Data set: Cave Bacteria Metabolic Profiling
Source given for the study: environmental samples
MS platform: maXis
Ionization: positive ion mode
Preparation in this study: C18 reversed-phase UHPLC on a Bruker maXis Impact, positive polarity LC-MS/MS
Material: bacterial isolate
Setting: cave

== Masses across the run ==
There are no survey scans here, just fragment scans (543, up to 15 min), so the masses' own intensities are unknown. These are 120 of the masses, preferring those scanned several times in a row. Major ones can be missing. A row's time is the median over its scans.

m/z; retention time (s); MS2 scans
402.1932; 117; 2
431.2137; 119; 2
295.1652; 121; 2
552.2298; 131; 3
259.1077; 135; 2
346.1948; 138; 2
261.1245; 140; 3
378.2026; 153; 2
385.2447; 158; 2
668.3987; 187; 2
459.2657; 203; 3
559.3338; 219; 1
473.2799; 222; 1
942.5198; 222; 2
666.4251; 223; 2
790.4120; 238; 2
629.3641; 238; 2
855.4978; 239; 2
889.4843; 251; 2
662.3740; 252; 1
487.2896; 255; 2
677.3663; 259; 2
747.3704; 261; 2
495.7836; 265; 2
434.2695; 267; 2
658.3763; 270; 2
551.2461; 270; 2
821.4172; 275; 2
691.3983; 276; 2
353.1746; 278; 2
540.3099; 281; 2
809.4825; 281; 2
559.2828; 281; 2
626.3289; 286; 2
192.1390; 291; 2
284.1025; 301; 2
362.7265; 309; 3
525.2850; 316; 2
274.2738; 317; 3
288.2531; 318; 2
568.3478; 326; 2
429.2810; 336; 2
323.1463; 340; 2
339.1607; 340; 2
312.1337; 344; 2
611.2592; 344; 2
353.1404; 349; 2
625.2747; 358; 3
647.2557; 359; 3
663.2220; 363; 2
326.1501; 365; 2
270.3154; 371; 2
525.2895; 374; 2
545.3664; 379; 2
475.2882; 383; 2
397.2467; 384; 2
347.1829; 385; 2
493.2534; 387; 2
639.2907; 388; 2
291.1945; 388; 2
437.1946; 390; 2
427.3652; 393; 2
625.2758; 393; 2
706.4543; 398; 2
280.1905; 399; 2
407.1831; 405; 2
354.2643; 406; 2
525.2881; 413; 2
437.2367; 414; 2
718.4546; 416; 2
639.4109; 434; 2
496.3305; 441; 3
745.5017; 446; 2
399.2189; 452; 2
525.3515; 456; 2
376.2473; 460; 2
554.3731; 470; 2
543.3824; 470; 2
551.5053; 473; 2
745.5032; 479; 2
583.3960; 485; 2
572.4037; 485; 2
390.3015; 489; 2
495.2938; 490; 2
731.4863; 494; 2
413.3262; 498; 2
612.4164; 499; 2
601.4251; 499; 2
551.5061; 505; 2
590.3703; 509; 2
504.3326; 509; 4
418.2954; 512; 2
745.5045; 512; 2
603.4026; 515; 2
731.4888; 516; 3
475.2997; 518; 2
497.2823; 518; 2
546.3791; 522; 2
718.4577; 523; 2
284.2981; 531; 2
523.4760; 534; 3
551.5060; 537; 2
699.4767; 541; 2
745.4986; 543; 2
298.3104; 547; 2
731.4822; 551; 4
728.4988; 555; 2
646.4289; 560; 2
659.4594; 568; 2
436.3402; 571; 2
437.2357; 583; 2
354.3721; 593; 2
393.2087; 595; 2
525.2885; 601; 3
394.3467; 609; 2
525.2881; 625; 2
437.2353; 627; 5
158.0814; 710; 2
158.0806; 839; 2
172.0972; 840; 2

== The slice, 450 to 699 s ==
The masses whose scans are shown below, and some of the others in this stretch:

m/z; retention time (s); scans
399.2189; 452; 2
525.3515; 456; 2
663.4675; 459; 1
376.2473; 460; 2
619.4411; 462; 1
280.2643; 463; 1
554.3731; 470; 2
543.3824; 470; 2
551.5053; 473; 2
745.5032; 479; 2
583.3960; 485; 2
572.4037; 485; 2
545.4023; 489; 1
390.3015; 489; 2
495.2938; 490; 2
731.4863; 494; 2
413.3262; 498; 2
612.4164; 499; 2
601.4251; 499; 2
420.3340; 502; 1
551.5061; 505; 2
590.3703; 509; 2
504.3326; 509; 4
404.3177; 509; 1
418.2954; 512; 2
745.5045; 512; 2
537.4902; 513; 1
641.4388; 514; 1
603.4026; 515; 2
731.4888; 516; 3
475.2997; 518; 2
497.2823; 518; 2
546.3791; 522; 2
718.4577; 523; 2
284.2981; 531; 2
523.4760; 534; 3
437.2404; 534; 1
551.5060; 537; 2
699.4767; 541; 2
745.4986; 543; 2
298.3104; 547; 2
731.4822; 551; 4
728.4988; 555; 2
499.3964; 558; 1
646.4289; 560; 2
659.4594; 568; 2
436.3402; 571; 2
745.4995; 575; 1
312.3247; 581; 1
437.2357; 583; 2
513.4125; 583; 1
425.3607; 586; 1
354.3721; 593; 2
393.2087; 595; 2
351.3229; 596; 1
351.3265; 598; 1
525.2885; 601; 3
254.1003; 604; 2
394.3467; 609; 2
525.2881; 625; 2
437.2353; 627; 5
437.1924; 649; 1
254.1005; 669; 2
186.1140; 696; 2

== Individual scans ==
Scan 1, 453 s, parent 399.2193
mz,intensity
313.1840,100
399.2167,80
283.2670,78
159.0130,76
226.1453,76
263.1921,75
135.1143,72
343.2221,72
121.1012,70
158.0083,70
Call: Best ion formula, uncertain: C24H31O5+. A better scan would help confirm this.

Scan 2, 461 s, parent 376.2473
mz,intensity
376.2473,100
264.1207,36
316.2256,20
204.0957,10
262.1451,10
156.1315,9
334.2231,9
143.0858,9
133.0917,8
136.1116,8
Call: Best ion formula, uncertain: C22H34NO4+. (p = 0.66).
Fragment ions: 136.1116 C9H14N+; 143.0858 C11H11+; 262.1451 C15H20NO3+; 264.1207 C14H18NO4+; 316.2256 C20H30NO2+ (C2H4O2 lost); 376.2473 precursor

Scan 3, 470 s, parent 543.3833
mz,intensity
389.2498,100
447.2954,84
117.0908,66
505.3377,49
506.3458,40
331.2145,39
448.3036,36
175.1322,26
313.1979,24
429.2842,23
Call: Unassigned.

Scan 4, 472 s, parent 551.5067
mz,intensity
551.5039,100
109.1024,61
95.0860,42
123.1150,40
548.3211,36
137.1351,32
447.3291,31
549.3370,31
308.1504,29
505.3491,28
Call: Low-mass fragments fit 109.1024 C8H13+.

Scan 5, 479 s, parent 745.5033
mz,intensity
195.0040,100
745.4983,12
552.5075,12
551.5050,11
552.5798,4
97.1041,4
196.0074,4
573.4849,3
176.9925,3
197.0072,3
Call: Ion C38H75NaO10P+, likely [M+Na]+ of C38H75O10P; structure open. (p = 0.88) Likely class: Glycerophospholipids.

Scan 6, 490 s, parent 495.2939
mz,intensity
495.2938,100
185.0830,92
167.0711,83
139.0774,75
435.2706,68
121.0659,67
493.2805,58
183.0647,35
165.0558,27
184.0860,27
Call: Mass differences fit C2H4O2 to 435.2706.

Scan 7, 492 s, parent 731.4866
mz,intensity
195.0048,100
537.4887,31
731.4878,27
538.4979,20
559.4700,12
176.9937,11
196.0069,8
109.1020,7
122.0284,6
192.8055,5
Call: Best ion formula, uncertain: C37H73NaO10P+. (p = 0.57).
Fragment ions: 109.1020 C8H13+; 731.4878 precursor

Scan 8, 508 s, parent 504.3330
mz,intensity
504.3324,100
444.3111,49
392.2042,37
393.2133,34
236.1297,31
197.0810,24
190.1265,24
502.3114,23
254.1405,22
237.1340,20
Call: Ion C27H47NNaO6+, likely [M+Na]+ of C27H47NO6; structure open. A better scan would help confirm this. (p = 0.72).
Fragment ions: 197.0810 C10H13O4+; 236.1297 C13H18NO3+; 237.1340 C10H21O6+; 254.1405 C13H20NO4+; 392.2042 C19H31NNaO6+; 504.3324 precursor

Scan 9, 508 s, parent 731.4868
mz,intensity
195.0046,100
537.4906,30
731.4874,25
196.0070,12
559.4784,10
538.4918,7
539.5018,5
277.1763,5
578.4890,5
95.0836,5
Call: Best ion formula, uncertain: C37H73NaO10P+.
Fragment ions: 277.1763 C15H26NaO3+; 559.4784 C36H63O4+; 731.4874 precursor

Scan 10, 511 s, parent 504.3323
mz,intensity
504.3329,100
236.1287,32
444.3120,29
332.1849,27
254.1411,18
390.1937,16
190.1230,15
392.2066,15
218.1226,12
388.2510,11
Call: Best ion formula, uncertain: C27H47NNaO6+. (p = 0.61).
Fragment ions: 190.1230 C12H16NO+; 254.1411 C13H20NO4+; 332.1849 C17H27NNaO4+; 392.2066 C19H31NNaO6+; 504.3329 precursor

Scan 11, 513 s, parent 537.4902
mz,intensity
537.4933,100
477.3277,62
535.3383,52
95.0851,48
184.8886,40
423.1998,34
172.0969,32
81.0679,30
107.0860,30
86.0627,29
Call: Best ion formula, uncertain: C34H65O4+. A better scan would help confirm this. Much of the strong signal is not assigned to this ion.

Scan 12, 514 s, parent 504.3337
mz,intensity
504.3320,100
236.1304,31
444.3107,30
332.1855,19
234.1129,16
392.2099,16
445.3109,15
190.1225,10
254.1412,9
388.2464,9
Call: Mass differences fit C2H4O2 to 444.3107.

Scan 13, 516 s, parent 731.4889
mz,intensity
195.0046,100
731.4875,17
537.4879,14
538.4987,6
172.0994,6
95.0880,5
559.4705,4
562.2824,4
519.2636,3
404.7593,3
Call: Best ion formula, uncertain: C37H73NaO10P+.

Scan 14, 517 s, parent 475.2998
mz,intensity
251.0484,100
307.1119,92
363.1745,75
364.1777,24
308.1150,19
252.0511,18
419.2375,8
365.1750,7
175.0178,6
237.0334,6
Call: Best ion formula, uncertain: C28H44O4P+. (p = 0.90). Likely class: Organic phosphoric acids and derivatives.
Fragment ions: 307.1119 C16H20O4P+; 363.1745 C20H28O4P+; 419.2375 C24H36O4P+ (C4H8 lost)

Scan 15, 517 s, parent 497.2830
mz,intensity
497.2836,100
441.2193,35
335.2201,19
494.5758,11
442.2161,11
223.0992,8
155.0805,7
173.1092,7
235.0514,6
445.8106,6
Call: Best ion formula, uncertain: C28H43NaO4P+. Another ion of the same compound would help confirm this.

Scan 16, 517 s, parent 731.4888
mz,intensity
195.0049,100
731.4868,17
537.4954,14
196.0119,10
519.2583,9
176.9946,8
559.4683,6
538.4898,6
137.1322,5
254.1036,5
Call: Best ion formula, uncertain: C37H73NaO10P+.
Fragment ions: 137.1322 C10H17+; 731.4868 precursor

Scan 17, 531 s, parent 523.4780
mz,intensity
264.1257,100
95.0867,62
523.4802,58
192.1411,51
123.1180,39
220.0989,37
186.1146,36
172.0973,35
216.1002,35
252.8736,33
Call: Low-mass fragments fit 123.1180 C9H15+, 95.0867 C7H11+.

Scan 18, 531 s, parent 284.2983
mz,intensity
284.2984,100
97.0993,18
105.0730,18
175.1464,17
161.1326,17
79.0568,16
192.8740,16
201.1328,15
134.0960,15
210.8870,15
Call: Best ion formula, uncertain: C18H38NO+. A better scan would help confirm this. Much of the strong signal is not assigned to this ion.

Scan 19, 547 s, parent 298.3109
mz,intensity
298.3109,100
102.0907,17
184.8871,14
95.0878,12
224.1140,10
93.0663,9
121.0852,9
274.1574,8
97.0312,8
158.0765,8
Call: Best ion formula, uncertain: C19H40NO+.

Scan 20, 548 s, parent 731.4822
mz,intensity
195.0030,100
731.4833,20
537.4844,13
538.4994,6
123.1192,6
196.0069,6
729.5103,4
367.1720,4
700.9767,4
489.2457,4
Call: Ion C37H73NaO10P+, likely [M+Na]+ of C37H73O10P; structure open. (p = 0.74). Likely class: Glycerophospholipids.
Fragment ions: 195.0030 C3H9NaO6P+; 731.4833 precursor

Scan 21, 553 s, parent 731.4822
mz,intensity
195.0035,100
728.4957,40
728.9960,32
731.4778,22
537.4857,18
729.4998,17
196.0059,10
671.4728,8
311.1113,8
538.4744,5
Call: Best ion formula, uncertain: C37H73NaO10P+.

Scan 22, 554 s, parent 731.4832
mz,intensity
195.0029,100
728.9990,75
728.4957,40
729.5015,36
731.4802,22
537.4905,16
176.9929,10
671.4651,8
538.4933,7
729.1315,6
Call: Ion C37H73NaO10P+, likely [M+Na]+ of C37H73O10P; structure open.

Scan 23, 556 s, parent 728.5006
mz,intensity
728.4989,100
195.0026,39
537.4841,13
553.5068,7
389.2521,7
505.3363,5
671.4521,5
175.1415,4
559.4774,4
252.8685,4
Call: Not annotated.

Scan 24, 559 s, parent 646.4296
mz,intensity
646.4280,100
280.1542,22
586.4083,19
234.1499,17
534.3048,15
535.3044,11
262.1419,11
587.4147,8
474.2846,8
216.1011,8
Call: Best ion formula, uncertain: C35H61NNaO8+. A better scan would help confirm this. (p = 0.73).
Fragment ions: 234.1499 C14H20NO2+; 474.2846 C25H41NNaO6+; 534.3048 C27H45NNaO8+; 586.4083 C33H57NNaO6+ (C2H4O2 lost); 646.4280 precursor

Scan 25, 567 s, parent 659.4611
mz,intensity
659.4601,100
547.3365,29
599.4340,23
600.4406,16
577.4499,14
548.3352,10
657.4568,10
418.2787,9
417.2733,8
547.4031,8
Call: Ion C36H64N2NaO7+, likely [M+Na]+ of C36H64N2O7; structure open. A better scan would help confirm this. (p = 0.84).
Fragment ions: 547.3365 C28H48N2NaO7+

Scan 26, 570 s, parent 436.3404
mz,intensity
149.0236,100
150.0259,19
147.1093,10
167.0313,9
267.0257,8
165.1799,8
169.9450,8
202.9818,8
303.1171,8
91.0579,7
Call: Best ion formula, uncertain: C26H46NO4+. A better scan would help confirm this. (p = 0.80).
Fragment ions: 149.0236 C8H5O3+
Possible structures for C26H42O4 [M+NH4]+ (probability): 10% Dinonyl phthalate, CCCCCCCCCOC(=O)c1ccccc1C(=O)OCCCCCCCCC; 5% Octyl decyl phthalate, CCCCCCCCCCOC(=O)c1ccccc1C(=O)OCCCCCCCC; 3% bis(2-ethylheptyl) benzene-1,2-dicarboxylate, CCCCCC(CC)COC(=O)c1ccccc1C(=O)OCC(CC)CCCCC; 82% none of these

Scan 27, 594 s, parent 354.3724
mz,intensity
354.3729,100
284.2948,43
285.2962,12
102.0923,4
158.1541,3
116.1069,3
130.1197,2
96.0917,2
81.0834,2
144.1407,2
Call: Likely amylamine-C18:0, CCCCCCCCCCCCCCCCCC(=O)NCCCCC or a close isomer (C23H47NO, [M+H]+). (p = 0.74).
Fragment ions: 102.0923 C5H12NO+; 116.1069 C6H14NO+; 158.1541 C9H20NO+; 284.2948 C18H38NO+ (C5H10 lost); 354.3729 precursor
Possible structures for C23H47NO [M+H]+ (probability): 15% amylamine-C18:0, CCCCCCCCCCCCCCCCCC(=O)NCCCCC; 13% N-(3-methylbutyl)octadecanamide, CCCCCCCCCCCCCCCCCC(=O)NCCC(C)C; 3% N-undecyldodecanamide, CCCCCCCCCCCNC(=O)CCCCCCCCCCC; 69% none of these

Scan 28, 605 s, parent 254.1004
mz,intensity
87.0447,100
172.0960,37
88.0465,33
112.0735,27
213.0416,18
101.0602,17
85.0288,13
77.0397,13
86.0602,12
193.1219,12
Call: Best ion formula, uncertain: C10H17NNaO5+. A better scan would help confirm this. (p = 0.69).
Fragment ions: 77.0397 C6H5+; 85.0288 C4H5O2+; 86.0602 C4H8NO+; 87.0447 C4H7O2+; 101.0602 C5H9O2+; 112.0735 C4H11NNaO+
Possible structures for C10H17NO5 [M+Na]+ (probability): 40% 2-[acetyl(2-acetyloxyethyl)amino]ethyl acetate, CC(=O)OCCN(CCOC(C)=O)C(C)=O; 60% none of these

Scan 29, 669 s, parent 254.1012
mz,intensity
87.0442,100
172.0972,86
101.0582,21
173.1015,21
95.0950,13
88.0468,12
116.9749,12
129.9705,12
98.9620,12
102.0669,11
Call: Ion C10H17NNaO5+, likely [M+Na]+ of C10H17NO5; structure open. A better scan would help confirm this. (p = 0.74).
Fragment ions: 87.0442 C4H7O2+; 101.0582 C5H9O2+; 172.0972 C8H14NO3+ (C2H3NaO2 lost)
Possible structures for C10H17NO5 [M+Na]+ (probability): 37% 2-[acetyl(2-acetyloxyethyl)amino]ethyl acetate, CC(=O)OCCN(CCOC(C)=O)C(C)=O; 63% none of these

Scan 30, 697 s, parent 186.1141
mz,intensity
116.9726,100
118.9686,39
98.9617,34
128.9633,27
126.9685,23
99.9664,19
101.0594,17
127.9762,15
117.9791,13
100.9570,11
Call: Best ion formula, uncertain: C9H16NO3+. This spectrum alone may not be enough to confirm it. Much of the strong signal is not assigned to this ion.

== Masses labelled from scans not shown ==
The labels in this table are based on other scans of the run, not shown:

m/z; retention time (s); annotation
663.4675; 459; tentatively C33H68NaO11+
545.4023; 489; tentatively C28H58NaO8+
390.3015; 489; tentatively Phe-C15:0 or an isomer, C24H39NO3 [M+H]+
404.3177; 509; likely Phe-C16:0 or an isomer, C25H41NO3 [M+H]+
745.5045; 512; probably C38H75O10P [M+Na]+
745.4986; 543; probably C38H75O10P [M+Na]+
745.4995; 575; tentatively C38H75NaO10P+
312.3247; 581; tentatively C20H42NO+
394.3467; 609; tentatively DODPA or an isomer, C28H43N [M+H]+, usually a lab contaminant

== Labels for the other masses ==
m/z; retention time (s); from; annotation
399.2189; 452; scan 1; tentatively C24H31O5+
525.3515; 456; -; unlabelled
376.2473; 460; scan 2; tentatively C22H34NO4+
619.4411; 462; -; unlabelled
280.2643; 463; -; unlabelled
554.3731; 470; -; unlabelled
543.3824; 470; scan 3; unlabelled
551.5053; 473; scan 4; unlabelled
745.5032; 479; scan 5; probably C38H75O10P [M+Na]+
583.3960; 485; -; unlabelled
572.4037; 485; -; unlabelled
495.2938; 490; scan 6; unlabelled
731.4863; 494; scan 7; tentatively C37H73NaO10P+
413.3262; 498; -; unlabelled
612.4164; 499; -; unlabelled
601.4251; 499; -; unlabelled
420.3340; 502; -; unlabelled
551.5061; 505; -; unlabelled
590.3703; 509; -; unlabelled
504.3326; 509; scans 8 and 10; probably C27H47NO6 [M+Na]+
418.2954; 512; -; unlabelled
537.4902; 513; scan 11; tentatively C34H65O4+ (the spectrum may be mixed)
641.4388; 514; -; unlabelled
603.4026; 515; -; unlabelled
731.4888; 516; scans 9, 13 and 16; tentatively C37H73NaO10P+
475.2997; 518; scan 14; tentatively C28H44O4P+
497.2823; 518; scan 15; tentatively C28H43NaO4P+
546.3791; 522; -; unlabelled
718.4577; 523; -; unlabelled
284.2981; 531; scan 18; tentatively C18H38NO+ (the spectrum may be mixed)
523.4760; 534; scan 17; unlabelled
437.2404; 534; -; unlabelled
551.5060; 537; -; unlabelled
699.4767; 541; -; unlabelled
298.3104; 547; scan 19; tentatively C19H40NO+
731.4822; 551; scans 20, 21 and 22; probably C37H73O10P [M+Na]+
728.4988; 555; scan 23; unlabelled
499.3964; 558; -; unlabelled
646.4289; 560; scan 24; tentatively C35H61NNaO8+
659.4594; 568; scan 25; probably C36H64N2O7 [M+Na]+
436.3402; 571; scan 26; tentatively C26H46NO4+
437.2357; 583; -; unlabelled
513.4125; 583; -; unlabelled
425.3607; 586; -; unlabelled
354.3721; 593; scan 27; likely amylamine-C18:0 or an isomer, C23H47NO [M+H]+
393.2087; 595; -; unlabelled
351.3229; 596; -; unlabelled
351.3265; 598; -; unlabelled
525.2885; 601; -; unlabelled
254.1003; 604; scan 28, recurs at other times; tentatively C10H17NNaO5+ (perhaps background, or a peak's tail)
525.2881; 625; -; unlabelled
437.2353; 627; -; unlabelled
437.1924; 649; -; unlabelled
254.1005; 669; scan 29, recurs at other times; probably C10H17NO5 [M+Na]+ (perhaps background, or a peak's tail)
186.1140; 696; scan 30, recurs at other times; tentatively C9H16NO3+ (the spectrum may be mixed) (perhaps background, or a peak's tail)